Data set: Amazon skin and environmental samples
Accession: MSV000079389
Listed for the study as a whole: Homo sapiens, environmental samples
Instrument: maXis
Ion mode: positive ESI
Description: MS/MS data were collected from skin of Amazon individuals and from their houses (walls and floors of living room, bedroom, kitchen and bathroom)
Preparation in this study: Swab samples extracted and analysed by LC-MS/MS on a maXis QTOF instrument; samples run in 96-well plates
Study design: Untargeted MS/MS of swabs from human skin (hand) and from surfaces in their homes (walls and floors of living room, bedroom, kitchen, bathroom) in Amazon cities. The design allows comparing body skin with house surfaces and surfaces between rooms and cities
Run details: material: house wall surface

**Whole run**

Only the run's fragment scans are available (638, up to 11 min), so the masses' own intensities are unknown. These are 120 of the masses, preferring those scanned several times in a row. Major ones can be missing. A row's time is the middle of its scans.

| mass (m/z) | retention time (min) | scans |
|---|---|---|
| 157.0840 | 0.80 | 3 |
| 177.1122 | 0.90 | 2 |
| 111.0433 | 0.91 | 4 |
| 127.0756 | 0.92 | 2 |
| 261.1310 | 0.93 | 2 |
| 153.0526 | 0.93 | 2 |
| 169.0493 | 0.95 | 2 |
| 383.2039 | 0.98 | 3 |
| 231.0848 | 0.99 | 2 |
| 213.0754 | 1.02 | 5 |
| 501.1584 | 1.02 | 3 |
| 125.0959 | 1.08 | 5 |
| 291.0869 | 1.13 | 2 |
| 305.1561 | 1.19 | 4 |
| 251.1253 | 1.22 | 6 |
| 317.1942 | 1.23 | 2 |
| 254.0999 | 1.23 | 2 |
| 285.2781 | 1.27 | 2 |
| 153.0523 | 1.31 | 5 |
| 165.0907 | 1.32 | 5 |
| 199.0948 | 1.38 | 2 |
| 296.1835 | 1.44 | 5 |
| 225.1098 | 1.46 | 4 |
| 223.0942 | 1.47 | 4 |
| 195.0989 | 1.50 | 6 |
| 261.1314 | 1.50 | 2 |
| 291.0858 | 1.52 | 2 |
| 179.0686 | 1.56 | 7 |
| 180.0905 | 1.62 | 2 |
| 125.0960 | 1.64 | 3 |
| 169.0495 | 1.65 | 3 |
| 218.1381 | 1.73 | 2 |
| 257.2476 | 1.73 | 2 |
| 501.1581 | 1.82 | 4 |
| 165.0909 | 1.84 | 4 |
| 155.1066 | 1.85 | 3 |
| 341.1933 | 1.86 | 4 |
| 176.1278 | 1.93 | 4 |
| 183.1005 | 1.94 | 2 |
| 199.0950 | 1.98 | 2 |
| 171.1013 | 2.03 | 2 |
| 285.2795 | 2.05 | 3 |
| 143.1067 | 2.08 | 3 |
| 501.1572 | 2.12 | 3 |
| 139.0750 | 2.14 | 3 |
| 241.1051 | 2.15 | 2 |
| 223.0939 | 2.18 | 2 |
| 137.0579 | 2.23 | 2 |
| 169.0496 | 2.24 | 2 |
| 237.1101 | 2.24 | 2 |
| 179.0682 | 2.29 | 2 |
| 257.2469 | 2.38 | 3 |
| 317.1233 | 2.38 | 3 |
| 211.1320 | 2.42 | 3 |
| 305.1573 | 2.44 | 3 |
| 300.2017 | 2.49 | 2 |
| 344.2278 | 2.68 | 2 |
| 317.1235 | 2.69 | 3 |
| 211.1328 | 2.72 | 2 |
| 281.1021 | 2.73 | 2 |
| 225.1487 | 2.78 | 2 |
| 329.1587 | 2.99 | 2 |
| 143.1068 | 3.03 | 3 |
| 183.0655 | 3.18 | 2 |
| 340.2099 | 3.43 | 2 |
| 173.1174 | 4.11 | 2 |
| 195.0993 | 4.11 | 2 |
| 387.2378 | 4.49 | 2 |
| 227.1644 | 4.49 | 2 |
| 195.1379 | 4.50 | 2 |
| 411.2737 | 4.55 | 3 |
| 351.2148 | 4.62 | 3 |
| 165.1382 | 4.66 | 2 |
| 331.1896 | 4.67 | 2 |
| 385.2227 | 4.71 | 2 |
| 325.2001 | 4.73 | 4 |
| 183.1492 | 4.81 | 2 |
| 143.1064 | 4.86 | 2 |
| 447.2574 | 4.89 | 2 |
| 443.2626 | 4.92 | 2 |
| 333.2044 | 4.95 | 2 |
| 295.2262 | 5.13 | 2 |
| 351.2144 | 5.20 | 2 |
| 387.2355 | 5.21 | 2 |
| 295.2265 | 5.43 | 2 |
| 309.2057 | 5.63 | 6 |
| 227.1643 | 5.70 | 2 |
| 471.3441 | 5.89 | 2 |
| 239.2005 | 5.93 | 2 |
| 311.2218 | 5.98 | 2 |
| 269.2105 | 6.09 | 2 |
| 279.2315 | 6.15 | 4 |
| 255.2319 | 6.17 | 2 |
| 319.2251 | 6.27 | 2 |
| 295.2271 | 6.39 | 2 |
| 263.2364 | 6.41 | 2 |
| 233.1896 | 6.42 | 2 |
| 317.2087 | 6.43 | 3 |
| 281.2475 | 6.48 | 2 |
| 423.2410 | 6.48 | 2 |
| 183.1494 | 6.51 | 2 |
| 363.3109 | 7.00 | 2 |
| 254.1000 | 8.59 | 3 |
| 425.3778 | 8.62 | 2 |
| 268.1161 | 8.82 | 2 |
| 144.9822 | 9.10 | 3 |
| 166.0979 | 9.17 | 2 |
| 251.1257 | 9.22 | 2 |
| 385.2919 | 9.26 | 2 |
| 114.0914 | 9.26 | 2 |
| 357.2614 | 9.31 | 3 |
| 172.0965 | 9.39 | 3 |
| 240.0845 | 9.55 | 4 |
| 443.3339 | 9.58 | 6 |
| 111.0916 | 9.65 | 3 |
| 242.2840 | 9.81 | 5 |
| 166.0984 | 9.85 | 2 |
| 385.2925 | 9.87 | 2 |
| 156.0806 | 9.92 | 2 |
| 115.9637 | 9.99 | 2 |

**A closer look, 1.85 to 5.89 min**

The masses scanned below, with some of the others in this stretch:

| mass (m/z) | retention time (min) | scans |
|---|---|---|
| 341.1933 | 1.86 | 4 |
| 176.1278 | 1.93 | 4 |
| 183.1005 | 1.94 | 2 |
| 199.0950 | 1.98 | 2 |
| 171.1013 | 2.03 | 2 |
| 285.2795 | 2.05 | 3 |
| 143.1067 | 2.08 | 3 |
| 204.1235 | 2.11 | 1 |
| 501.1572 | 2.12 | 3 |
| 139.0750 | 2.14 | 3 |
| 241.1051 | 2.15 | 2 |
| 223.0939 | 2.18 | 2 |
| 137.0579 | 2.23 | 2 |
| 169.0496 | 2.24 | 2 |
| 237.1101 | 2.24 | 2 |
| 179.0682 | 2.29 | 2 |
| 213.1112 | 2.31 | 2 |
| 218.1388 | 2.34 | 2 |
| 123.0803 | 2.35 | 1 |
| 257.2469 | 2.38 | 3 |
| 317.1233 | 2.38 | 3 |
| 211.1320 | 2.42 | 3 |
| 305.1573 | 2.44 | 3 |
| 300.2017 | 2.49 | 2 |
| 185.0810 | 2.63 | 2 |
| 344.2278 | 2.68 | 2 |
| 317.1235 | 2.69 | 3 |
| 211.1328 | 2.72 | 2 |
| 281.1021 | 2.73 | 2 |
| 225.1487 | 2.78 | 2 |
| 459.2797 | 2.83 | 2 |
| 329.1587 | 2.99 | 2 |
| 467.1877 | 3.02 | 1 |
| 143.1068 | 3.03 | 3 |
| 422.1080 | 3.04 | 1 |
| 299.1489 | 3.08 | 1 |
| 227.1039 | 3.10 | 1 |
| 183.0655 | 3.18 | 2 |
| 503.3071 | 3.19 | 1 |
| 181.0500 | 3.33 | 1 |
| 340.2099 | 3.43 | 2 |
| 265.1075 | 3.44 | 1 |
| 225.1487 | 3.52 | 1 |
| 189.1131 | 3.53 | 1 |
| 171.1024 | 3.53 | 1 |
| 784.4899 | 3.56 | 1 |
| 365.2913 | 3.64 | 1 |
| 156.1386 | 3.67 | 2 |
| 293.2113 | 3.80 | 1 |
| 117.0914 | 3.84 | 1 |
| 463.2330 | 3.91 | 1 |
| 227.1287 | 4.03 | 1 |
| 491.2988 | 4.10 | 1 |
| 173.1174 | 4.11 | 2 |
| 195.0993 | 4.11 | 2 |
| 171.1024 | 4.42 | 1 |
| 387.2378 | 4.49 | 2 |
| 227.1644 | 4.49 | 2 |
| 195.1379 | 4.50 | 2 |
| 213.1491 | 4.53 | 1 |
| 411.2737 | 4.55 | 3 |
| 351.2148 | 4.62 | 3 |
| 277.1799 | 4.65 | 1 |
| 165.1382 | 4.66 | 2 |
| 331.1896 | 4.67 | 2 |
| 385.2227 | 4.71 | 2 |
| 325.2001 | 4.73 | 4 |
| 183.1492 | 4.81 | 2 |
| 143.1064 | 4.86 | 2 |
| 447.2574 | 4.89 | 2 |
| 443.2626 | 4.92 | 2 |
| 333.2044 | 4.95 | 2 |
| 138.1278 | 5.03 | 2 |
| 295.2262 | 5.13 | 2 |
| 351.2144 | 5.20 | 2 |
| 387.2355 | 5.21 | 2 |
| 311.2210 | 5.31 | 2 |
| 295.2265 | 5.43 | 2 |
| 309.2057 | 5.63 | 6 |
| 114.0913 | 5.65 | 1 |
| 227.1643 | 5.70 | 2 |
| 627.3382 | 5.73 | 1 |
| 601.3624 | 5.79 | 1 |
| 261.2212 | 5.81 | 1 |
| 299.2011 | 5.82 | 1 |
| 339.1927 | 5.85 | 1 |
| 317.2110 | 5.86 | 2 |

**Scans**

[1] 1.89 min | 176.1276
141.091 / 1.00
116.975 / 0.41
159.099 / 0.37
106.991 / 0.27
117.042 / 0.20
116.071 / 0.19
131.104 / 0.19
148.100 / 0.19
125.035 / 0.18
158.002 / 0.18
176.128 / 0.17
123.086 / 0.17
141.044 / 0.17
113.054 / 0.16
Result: Best ion formula, uncertain: C8H18NO3+.

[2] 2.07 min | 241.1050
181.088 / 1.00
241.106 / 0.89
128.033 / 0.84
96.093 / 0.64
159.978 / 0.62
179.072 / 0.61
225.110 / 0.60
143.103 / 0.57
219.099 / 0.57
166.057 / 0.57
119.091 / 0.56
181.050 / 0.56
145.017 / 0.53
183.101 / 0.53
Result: Best ion formula, uncertain: C10H18NaO5+. This ion alone may not settle the call. Some main peaks are unassigned, so the spectrum may be mixed.

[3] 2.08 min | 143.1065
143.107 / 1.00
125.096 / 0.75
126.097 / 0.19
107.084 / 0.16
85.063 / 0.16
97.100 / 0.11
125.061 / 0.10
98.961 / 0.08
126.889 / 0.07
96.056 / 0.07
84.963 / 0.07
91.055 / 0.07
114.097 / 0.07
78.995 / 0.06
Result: The ion is C8H15O2+. Estimated probability 0.98.
Structure candidates for C8H14O2 [M+H]+, most likely first: CCCC1CCCC(=O)O1: 0.23; 4,6-dimethyloxepan-2-one, CC1COC(=O)CC(C)C1: 0.13; 3,4-diethyloxolan-2-one, CCC1COC(=O)C1CC: 0.07; gamma-Octanolactone, CCCCC1CCC(=O)O1: 0.03; other: 0.54
Peaks: 97.100 C7H13+ (CH2O2 lost); 125.096 C8H13O+ (H2O lost); 143.107 precursor

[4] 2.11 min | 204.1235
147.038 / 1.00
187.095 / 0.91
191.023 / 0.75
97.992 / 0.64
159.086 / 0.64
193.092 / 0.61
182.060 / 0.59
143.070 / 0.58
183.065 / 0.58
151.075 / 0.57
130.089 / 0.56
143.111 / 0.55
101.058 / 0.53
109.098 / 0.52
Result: Best ion formula, uncertain: C9H18NO4+. Some main peaks are unassigned, so the spectrum may be mixed.

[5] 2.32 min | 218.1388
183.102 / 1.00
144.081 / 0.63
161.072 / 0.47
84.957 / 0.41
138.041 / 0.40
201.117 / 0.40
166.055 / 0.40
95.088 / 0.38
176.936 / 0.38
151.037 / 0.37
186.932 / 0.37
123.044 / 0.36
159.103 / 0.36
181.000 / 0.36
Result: The ion is C10H20NO4+. Some main peaks are unassigned, so the spectrum may be mixed.

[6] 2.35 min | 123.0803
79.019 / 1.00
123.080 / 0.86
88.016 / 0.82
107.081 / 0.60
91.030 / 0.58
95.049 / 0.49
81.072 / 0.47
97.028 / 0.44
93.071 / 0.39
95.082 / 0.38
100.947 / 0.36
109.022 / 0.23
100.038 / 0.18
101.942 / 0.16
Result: Best ion formula, uncertain: C8H11O+.

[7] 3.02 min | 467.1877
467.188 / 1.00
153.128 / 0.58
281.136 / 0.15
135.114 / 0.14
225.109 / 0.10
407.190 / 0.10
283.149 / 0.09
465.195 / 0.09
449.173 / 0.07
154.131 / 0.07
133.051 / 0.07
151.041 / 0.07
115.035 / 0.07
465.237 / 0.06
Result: Best ion formula, uncertain: C21H32NaO10+. This ion alone may not settle the call. Estimated probability 0.59.
Peaks: 153.128 C10H17O+; 225.109 C10H18NaO4+; 281.136 C13H22NaO5+ (C8H10O5 lost); 467.188 precursor

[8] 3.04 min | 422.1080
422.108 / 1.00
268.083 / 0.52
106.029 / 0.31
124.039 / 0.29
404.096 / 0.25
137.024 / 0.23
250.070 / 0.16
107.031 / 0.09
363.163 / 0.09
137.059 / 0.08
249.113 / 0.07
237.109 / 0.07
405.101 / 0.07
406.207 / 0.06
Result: Neutral losses: H2O to 404.096.

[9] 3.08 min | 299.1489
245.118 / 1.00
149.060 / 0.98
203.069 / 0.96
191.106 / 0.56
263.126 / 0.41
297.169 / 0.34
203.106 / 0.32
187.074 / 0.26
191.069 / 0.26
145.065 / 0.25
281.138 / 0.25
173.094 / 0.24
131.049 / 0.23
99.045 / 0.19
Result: C15H23O6+; most likely C15H22O6 as [M+H]+. No structure assigned. Estimated probability 0.88.
Peaks: 99.045 C5H7O2+; 131.049 C9H7O+; 145.065 C10H9O+; 149.060 C9H9O2+ (C6H14O4 lost); 191.106 C12H15O2+ (C3H8O4 lost); 203.069 C12H11O3+; 203.106 C13H15O2+; 245.118 C15H17O3+ (3 H2O lost); 281.138 C15H21O5+ (H2O lost)

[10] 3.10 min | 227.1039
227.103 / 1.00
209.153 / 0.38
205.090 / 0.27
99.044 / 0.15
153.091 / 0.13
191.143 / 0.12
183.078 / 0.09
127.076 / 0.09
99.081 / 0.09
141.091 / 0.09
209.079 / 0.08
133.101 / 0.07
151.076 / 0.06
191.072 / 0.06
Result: Fragments with one fitting formula: 151.076 C9H11O2+, 133.101 C10H13+, 127.076 C7H11O2+, 99.081 C6H11O+.

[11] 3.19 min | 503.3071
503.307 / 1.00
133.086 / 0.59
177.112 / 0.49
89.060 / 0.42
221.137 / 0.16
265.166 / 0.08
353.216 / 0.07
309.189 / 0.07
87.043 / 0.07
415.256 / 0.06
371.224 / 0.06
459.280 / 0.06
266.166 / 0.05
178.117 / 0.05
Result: Tentative: undecaethylene glycol (C22H46O12, [M+H]+), C(COCCOCCOCCOCCOCCOCCOCCO)OCCOCCOCCO, or a close isomer. (Organic oxygen compounds > Organooxygen compounds).
Peaks: 87.043 C4H7O2+; 89.060 C4H9O2+; 133.086 C6H13O3+; 177.112 C8H17O4+; 221.137 C10H21O5+; 265.166 C12H25O6+; 503.307 precursor

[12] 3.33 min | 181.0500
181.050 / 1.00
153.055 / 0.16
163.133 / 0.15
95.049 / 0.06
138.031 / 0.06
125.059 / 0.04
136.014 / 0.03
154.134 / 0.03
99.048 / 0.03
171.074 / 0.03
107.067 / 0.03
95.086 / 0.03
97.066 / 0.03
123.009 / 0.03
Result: The ion is C9H9O4+.

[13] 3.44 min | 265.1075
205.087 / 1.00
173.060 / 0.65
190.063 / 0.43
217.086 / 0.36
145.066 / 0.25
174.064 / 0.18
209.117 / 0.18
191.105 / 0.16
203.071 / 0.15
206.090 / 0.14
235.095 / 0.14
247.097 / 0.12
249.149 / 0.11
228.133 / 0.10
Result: The ion is C14H17O5+. Estimated probability 1.00.
Peaks: 145.066 C10H9O+ (C4H8O4 lost); 173.060 C11H9O2+ (C3H8O3 lost); 190.063 C11H10O3+•; 203.071 C12H11O3+ (C2H6O2 lost); 205.087 C12H13O3+ (C2H4O2 lost); 209.117 C12H17O3+ (C2O2 lost); 217.086 C13H13O3+ (CH4O2 lost); 247.097 C14H15O4+ (H2O lost)

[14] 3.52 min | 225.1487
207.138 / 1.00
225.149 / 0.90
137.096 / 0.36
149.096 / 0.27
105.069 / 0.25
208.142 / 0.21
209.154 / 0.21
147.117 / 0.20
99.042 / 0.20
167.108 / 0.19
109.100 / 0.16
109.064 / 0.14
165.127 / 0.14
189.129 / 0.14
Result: C13H21O3+; most likely C13H20O3 as [M+H]+. No structure assigned. Estimated probability 0.93.
Peaks: 109.064 C7H9O+ (C6H12O2 lost); 137.096 C9H13O+ (C4H8O2 lost); 147.117 C11H15+ (C2H6O3 lost); 149.096 C10H13O+ (C3H8O2 lost); 165.127 C11H17O+ (C2H4O2 lost); 167.108 C10H15O2+ (C3H6O lost); 207.138 C13H19O2+ (H2O lost); 225.149 precursor

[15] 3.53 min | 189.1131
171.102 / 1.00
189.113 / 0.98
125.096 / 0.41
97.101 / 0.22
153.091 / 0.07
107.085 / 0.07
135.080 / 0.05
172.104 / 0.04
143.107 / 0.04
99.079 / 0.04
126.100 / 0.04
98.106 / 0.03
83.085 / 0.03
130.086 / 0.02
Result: Putatively Azelaic acid (C9H16O4, [M+H]+): O=C(O)CCCCCCCC(=O)O.
Peaks: 83.085 C6H11+ (C3H6O4 lost); 97.101 C7H13+ (C2H4O4 lost); 107.085 C8H11+; 125.096 C8H13O+ (CH2O2 + H2O lost); 135.080 C9H11O+ (3 H2O lost); 143.107 C8H15O2+ (CH2O2 lost); 153.091 C9H13O2+ (2 H2O lost); 171.102 C9H15O3+ (H2O lost); 189.113 precursor

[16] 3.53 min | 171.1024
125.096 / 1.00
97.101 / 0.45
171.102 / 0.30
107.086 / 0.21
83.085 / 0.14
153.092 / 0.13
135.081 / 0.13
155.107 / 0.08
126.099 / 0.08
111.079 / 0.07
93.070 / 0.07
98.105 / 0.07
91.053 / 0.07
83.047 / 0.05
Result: Elutes with scan 15, and the two masses fit one molecule, C9H16O4, as [M+H]+ there and [M+H-H2O]+ here. So this ion is probably C9H15O3+.
Peaks: 83.085 C6H11+ (C3H4O3 lost); 93.070 C7H9+ (C2H6O3 lost); 97.101 C7H13+ (C2H2O3 lost); 107.086 C8H11+ (CH2O2 + H2O lost); 125.096 C8H13O+ (CH2O2 lost); 135.081 C9H11O+ (2 H2O lost); 153.092 C9H13O2+ (H2O lost); 171.102 precursor

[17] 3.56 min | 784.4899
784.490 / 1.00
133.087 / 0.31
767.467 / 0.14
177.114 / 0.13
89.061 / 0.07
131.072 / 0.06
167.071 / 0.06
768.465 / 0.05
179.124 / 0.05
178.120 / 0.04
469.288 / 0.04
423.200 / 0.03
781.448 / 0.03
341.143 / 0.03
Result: Fragments with one fitting formula: 167.071 C9H11O3+.

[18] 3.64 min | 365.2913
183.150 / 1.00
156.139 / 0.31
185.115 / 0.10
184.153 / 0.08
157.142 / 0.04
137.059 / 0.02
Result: The ion is C20H37N4O2+. Estimated probability 0.97.
Peaks: 156.139 C9H18NO+; 183.150 C10H19N2O+ (C10H18N2O lost)

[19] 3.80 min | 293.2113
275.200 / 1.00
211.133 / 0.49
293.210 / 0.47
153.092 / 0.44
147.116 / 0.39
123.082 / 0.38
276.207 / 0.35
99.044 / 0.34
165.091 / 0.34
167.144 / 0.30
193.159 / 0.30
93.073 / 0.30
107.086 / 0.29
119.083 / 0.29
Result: The ion is C18H29O3+. Estimated probability 0.97.
Peaks: 99.044 C5H7O2+ (C13H22O lost); 107.086 C8H11+ (C10H18O3 lost); 147.116 C11H15+ (C7H14O3 lost); 153.092 C9H13O2+ (C9H16O lost); 165.091 C10H13O2+ (C8H16O lost); 167.144 C11H19O+ (C7H10O2 lost); 193.159 C13H21O+ (C5H8O2 lost); 211.133 C12H19O3+ (C6H10 lost); 275.200 C18H27O2+ (H2O lost); 276.207 C18H28O2+•; 293.210 precursor

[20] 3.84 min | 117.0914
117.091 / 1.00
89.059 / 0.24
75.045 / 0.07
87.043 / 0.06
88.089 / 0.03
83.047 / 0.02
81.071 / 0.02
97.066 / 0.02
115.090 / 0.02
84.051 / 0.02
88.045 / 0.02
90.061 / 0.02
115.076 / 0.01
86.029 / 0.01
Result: C6H13O2+; most likely C6H12O2 as [M+H]+. No structure assigned. Estimated probability 0.97. Class: Fatty Acyls.
Structure candidates for C6H12O2 [M+H]+, most likely first: hexanoate, CCCCCC(=O)O: 0.37; 4-Methylvaleric acid, CC(C)CCC(=O)O: 0.07; 2-Methylvaleric Acid, CCCC(C)C(=O)O: 0.04; 2,2-dimethylbutyric acid, CCC(C)(C)C(=O)O: 0.03; 2-ethylbutyric acid, CCC(CC)C(=O)O: 0.03; other: 0.46
Peaks: 75.045 C3H7O2+ (C3H6 lost); 87.043 C4H7O2+ (C2H6 lost); 89.059 C4H9O2+ (C2H4 lost); 117.091 precursor

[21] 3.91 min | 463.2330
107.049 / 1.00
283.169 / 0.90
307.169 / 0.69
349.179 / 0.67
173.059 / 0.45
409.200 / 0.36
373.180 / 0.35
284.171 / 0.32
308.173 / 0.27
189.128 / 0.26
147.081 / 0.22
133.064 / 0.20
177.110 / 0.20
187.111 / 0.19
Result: C25H35O8+; most likely C25H34O8 as [M+H]+. No structure assigned. Estimated probability 0.97.
Structure candidates for C25H34O8 [M+H]+, most likely first: OCC1OC(OC(CCCCc2ccc(O)cc2)CCc2ccc(O)cc2)C(O)C(O)C1O: 0.10; other: 0.90
Peaks: 107.049 C7H7O+; 133.064 C9H9O+; 147.081 C10H11O+; 173.059 C11H9O2+; 187.111 C13H15O+; 189.128 C13H17O+; 283.169 C19H23O2+ (C6H12O6 lost); 349.179 C23H25O3+; 373.180 C25H25O3+; 409.200 C25H29O5+ (3 H2O lost)

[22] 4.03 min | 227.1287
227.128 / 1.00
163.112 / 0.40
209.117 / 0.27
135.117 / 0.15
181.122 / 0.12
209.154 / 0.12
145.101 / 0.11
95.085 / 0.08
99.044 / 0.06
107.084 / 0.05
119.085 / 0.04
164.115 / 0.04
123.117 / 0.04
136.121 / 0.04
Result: C12H19O4+; most likely C12H18O4 as [M+H]+. No structure assigned. Estimated probability 0.88.
Peaks: 95.085 C7H11+ (C5H8O4 lost); 99.044 C5H7O2+ (C7H12O2 lost); 119.085 C9H11+ (C3H8O4 lost); 123.117 C9H15+ (C3H4O4 lost); 135.117 C10H15+ (C2H4O4 lost); 145.101 C11H13+; 163.112 C11H15O+ (CH2O2 + H2O lost); 181.122 C11H17O2+ (CH2O2 lost); 209.117 C12H17O3+ (H2O lost); 227.128 precursor

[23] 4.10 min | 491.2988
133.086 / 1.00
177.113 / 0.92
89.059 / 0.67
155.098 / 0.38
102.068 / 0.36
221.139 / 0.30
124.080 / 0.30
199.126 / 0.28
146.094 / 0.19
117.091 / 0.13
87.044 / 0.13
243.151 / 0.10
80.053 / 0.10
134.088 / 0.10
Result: Fragments with one fitting formula: 133.086 C6H13O3+, 89.059 C4H9O2+, 87.044 C4H7O2+.

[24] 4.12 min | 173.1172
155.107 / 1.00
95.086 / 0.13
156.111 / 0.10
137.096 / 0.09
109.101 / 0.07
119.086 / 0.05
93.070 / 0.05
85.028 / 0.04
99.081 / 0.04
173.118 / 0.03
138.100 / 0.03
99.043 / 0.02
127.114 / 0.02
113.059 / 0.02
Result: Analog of delta-Decalactone (CCCCCC1CCCC(=O)O1); mass difference +1.9793, +O -CH2. That gives C9H16O3 ([M+H]+). The scaffold is a hypothesis.
Peaks: 93.070 C7H9+; 95.086 C7H11+ (C2H6O3 lost); 99.043 C5H7O2+ (C4H10O lost); 109.101 C8H13+ (CH2O2 + H2O lost); 137.096 C9H13O+ (2 H2O lost); 155.107 C9H15O2+ (H2O lost); 173.118 precursor

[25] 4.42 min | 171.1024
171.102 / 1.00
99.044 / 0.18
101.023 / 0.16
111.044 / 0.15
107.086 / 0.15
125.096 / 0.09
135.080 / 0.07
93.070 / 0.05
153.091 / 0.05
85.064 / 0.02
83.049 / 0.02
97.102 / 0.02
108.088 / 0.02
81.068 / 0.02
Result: The ion is C9H15O3+. Estimated probability 1.00.
Peaks: 83.049 C5H7O+ (C4H8O2 lost); 85.064 C5H9O+ (C4H6O2 lost); 93.070 C7H9+ (C2H6O3 lost); 97.102 C7H13+ (C2H2O3 lost); 99.044 C5H7O2+ (C4H8O lost); 101.023 C4H5O3+ (C5H10 lost); 107.086 C8H11+ (CH2O2 + H2O lost); 111.044 C6H7O2+ (C3H8O lost); 125.096 C8H13O+ (CH2O2 lost); 135.080 C9H11O+ (2 H2O lost); 153.091 C9H13O2+ (H2O lost); 171.102 precursor

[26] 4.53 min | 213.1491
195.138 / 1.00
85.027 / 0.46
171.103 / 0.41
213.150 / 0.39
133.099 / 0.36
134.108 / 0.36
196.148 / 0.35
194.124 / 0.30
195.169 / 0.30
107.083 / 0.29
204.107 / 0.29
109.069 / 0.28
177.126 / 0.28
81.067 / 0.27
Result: The ion is C12H21O3+. Some main peaks are unassigned, so the spectrum may be mixed.

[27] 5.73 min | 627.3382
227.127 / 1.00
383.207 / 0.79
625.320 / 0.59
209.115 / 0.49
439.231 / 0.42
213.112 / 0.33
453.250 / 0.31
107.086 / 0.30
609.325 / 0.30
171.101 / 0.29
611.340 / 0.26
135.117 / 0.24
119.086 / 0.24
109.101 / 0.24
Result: Neutral losses: H2O to 609.325. Fragments with one fitting formula: 135.117 C10H15+, 119.086 C9H11+, 109.101 C8H13+, 107.086 C8H11+. Tentative formulas, best first: C30H52NaO12+, score 0.18.

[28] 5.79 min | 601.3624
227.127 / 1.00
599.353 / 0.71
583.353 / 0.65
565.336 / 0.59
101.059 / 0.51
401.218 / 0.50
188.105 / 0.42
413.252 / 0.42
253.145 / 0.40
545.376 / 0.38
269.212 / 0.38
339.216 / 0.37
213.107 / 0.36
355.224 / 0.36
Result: Neutral losses: H2O to 583.353.

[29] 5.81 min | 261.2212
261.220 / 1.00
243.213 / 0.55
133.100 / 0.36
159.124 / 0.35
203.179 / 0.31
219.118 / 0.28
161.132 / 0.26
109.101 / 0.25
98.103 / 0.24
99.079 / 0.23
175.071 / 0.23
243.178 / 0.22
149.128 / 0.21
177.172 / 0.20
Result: Best ion formula, uncertain: C18H29O+. Some main peaks are unassigned, so the spectrum may be mixed.

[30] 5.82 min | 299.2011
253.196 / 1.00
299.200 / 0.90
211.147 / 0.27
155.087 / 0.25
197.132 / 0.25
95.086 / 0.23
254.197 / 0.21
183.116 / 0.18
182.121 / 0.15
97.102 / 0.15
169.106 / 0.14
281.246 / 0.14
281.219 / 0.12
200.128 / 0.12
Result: The ion is C20H27O2+. Estimated probability 0.99.
Peaks: 95.086 C7H11+; 97.102 C7H13+; 155.087 C12H11+ (C8H16O2 lost); 183.116 C14H15+ (C6H12O2 lost); 197.132 C15H17+ (C5H10O2 lost); 253.196 C19H25+ (CH2O2 lost); 299.200 precursor

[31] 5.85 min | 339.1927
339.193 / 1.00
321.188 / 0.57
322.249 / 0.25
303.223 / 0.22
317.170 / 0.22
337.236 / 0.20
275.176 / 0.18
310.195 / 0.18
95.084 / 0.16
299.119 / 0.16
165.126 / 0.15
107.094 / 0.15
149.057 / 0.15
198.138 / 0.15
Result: The ion is C20H28NaO3+. This ion alone may not settle the call.

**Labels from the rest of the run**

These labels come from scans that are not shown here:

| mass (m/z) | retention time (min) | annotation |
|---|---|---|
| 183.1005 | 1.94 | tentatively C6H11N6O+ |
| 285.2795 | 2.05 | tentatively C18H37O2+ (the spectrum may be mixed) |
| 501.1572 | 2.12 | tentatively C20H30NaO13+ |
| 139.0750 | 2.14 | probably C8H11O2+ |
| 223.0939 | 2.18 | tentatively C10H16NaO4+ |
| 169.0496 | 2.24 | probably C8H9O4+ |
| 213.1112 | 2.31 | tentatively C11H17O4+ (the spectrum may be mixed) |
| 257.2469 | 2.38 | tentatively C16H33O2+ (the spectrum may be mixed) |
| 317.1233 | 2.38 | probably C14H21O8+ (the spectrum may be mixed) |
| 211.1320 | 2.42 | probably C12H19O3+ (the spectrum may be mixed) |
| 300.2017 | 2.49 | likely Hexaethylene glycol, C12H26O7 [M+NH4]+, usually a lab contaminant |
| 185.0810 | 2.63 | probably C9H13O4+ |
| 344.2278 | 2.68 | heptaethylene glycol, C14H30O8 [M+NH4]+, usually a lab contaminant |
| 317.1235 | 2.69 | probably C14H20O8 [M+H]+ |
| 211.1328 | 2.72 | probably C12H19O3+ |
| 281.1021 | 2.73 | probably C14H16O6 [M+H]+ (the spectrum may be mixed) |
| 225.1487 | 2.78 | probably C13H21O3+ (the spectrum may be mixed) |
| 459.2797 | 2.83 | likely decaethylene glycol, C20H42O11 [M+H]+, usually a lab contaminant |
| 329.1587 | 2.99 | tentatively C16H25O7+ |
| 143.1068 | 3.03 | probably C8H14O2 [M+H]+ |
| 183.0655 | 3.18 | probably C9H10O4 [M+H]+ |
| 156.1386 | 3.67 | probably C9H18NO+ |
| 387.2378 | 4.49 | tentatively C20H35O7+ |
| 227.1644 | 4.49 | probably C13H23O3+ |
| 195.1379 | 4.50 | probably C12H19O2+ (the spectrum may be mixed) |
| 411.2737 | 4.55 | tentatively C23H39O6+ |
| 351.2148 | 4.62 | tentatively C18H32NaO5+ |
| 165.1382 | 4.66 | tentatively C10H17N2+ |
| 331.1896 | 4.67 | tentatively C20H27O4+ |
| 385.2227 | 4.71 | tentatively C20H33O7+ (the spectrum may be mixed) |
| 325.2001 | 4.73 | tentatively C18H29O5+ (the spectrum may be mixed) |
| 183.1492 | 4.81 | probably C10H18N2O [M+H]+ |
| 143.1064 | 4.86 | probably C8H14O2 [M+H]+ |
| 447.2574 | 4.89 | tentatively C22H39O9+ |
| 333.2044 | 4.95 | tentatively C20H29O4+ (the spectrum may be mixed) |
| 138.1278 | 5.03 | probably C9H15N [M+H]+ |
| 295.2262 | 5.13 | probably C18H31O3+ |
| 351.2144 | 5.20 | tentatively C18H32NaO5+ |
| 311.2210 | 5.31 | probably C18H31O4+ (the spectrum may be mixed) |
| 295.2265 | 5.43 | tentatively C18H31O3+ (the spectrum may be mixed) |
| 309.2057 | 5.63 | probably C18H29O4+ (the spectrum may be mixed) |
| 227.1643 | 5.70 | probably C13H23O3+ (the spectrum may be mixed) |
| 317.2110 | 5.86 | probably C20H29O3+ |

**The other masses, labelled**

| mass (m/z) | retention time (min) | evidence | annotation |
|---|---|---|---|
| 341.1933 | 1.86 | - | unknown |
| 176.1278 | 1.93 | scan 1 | tentatively C8H18NO3+ |
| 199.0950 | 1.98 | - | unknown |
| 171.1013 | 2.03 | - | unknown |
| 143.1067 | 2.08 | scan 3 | C8H15O2+ |
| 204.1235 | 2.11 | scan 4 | tentatively C9H18NO4+ (the spectrum may be mixed) |
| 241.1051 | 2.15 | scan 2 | tentatively C10H18NaO5+ (the spectrum may be mixed) |
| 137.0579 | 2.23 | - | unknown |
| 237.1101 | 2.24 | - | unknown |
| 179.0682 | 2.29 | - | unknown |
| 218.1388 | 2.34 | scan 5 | probably C10H20NO4+ (the spectrum may be mixed) |
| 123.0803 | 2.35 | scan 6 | tentatively C8H11O+ |
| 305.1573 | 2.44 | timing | probably [M+Na]+ of the molecule that gives 300.2017 (likely Hexaethylene glycol), usually a lab contaminant |
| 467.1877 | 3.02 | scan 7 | tentatively C21H32NaO10+ |
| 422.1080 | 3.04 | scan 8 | unknown |
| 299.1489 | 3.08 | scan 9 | probably C15H22O6 [M+H]+ |
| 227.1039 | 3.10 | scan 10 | unknown |
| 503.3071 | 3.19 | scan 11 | tentatively undecaethylene glycol or an isomer, C22H46O12 [M+H]+, usually a lab contaminant |
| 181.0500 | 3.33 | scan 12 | probably C9H9O4+ |
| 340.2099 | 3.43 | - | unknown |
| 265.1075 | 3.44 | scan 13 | C14H17O5+ |
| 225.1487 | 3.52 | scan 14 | probably C13H20O3 [M+H]+ |
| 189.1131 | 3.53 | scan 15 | putatively Azelaic acid, C9H16O4 [M+H]+ |
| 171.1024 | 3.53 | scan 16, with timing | probably [M+H-H2O]+ of the molecule that gives 189.1131 (putatively Azelaic acid) |
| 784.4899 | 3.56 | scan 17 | unknown |
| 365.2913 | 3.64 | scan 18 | C20H37N4O2+ |
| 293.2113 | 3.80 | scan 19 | C18H29O3+ |
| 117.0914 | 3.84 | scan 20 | probably C6H12O2 [M+H]+ |
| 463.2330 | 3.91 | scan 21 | probably C25H34O8 [M+H]+ |
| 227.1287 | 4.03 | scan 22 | probably C12H18O4 [M+H]+ |
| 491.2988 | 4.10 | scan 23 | unknown |
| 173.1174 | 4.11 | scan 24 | probably C9H16O3 [M+H]+ |
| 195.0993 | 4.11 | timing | probably [M+Na]+ of the molecule that gives 173.1174 (C9H16O3) |
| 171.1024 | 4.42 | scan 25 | C9H15O3+ |
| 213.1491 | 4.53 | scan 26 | probably C12H21O3+ (the spectrum may be mixed) |
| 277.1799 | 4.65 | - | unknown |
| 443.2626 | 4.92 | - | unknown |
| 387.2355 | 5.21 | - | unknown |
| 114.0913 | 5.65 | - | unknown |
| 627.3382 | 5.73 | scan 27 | unknown |
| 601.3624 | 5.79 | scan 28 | unknown |
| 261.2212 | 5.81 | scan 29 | tentatively C18H29O+ (the spectrum may be mixed) |
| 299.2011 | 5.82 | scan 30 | C20H27O2+ |
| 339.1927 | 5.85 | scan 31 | probably C20H28NaO3+ |

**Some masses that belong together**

- At 2.49 min, 2 masses probably come from one molecule, likely Hexaethylene glycol (C12H26O7), usually a lab contaminant: 300.2017 [M+NH4]+ and 305.1573 [M+Na]+.
- At 3.53 min, 2 masses probably come from one molecule, putatively Azelaic acid (C9H16O4): 189.1131 [M+H]+ and 171.1024 [M+H-H2O]+.
- At 4.11 min, 2 masses probably come from one molecule, C9H16O3: 173.1174 [M+H]+ and 195.0993 [M+Na]+.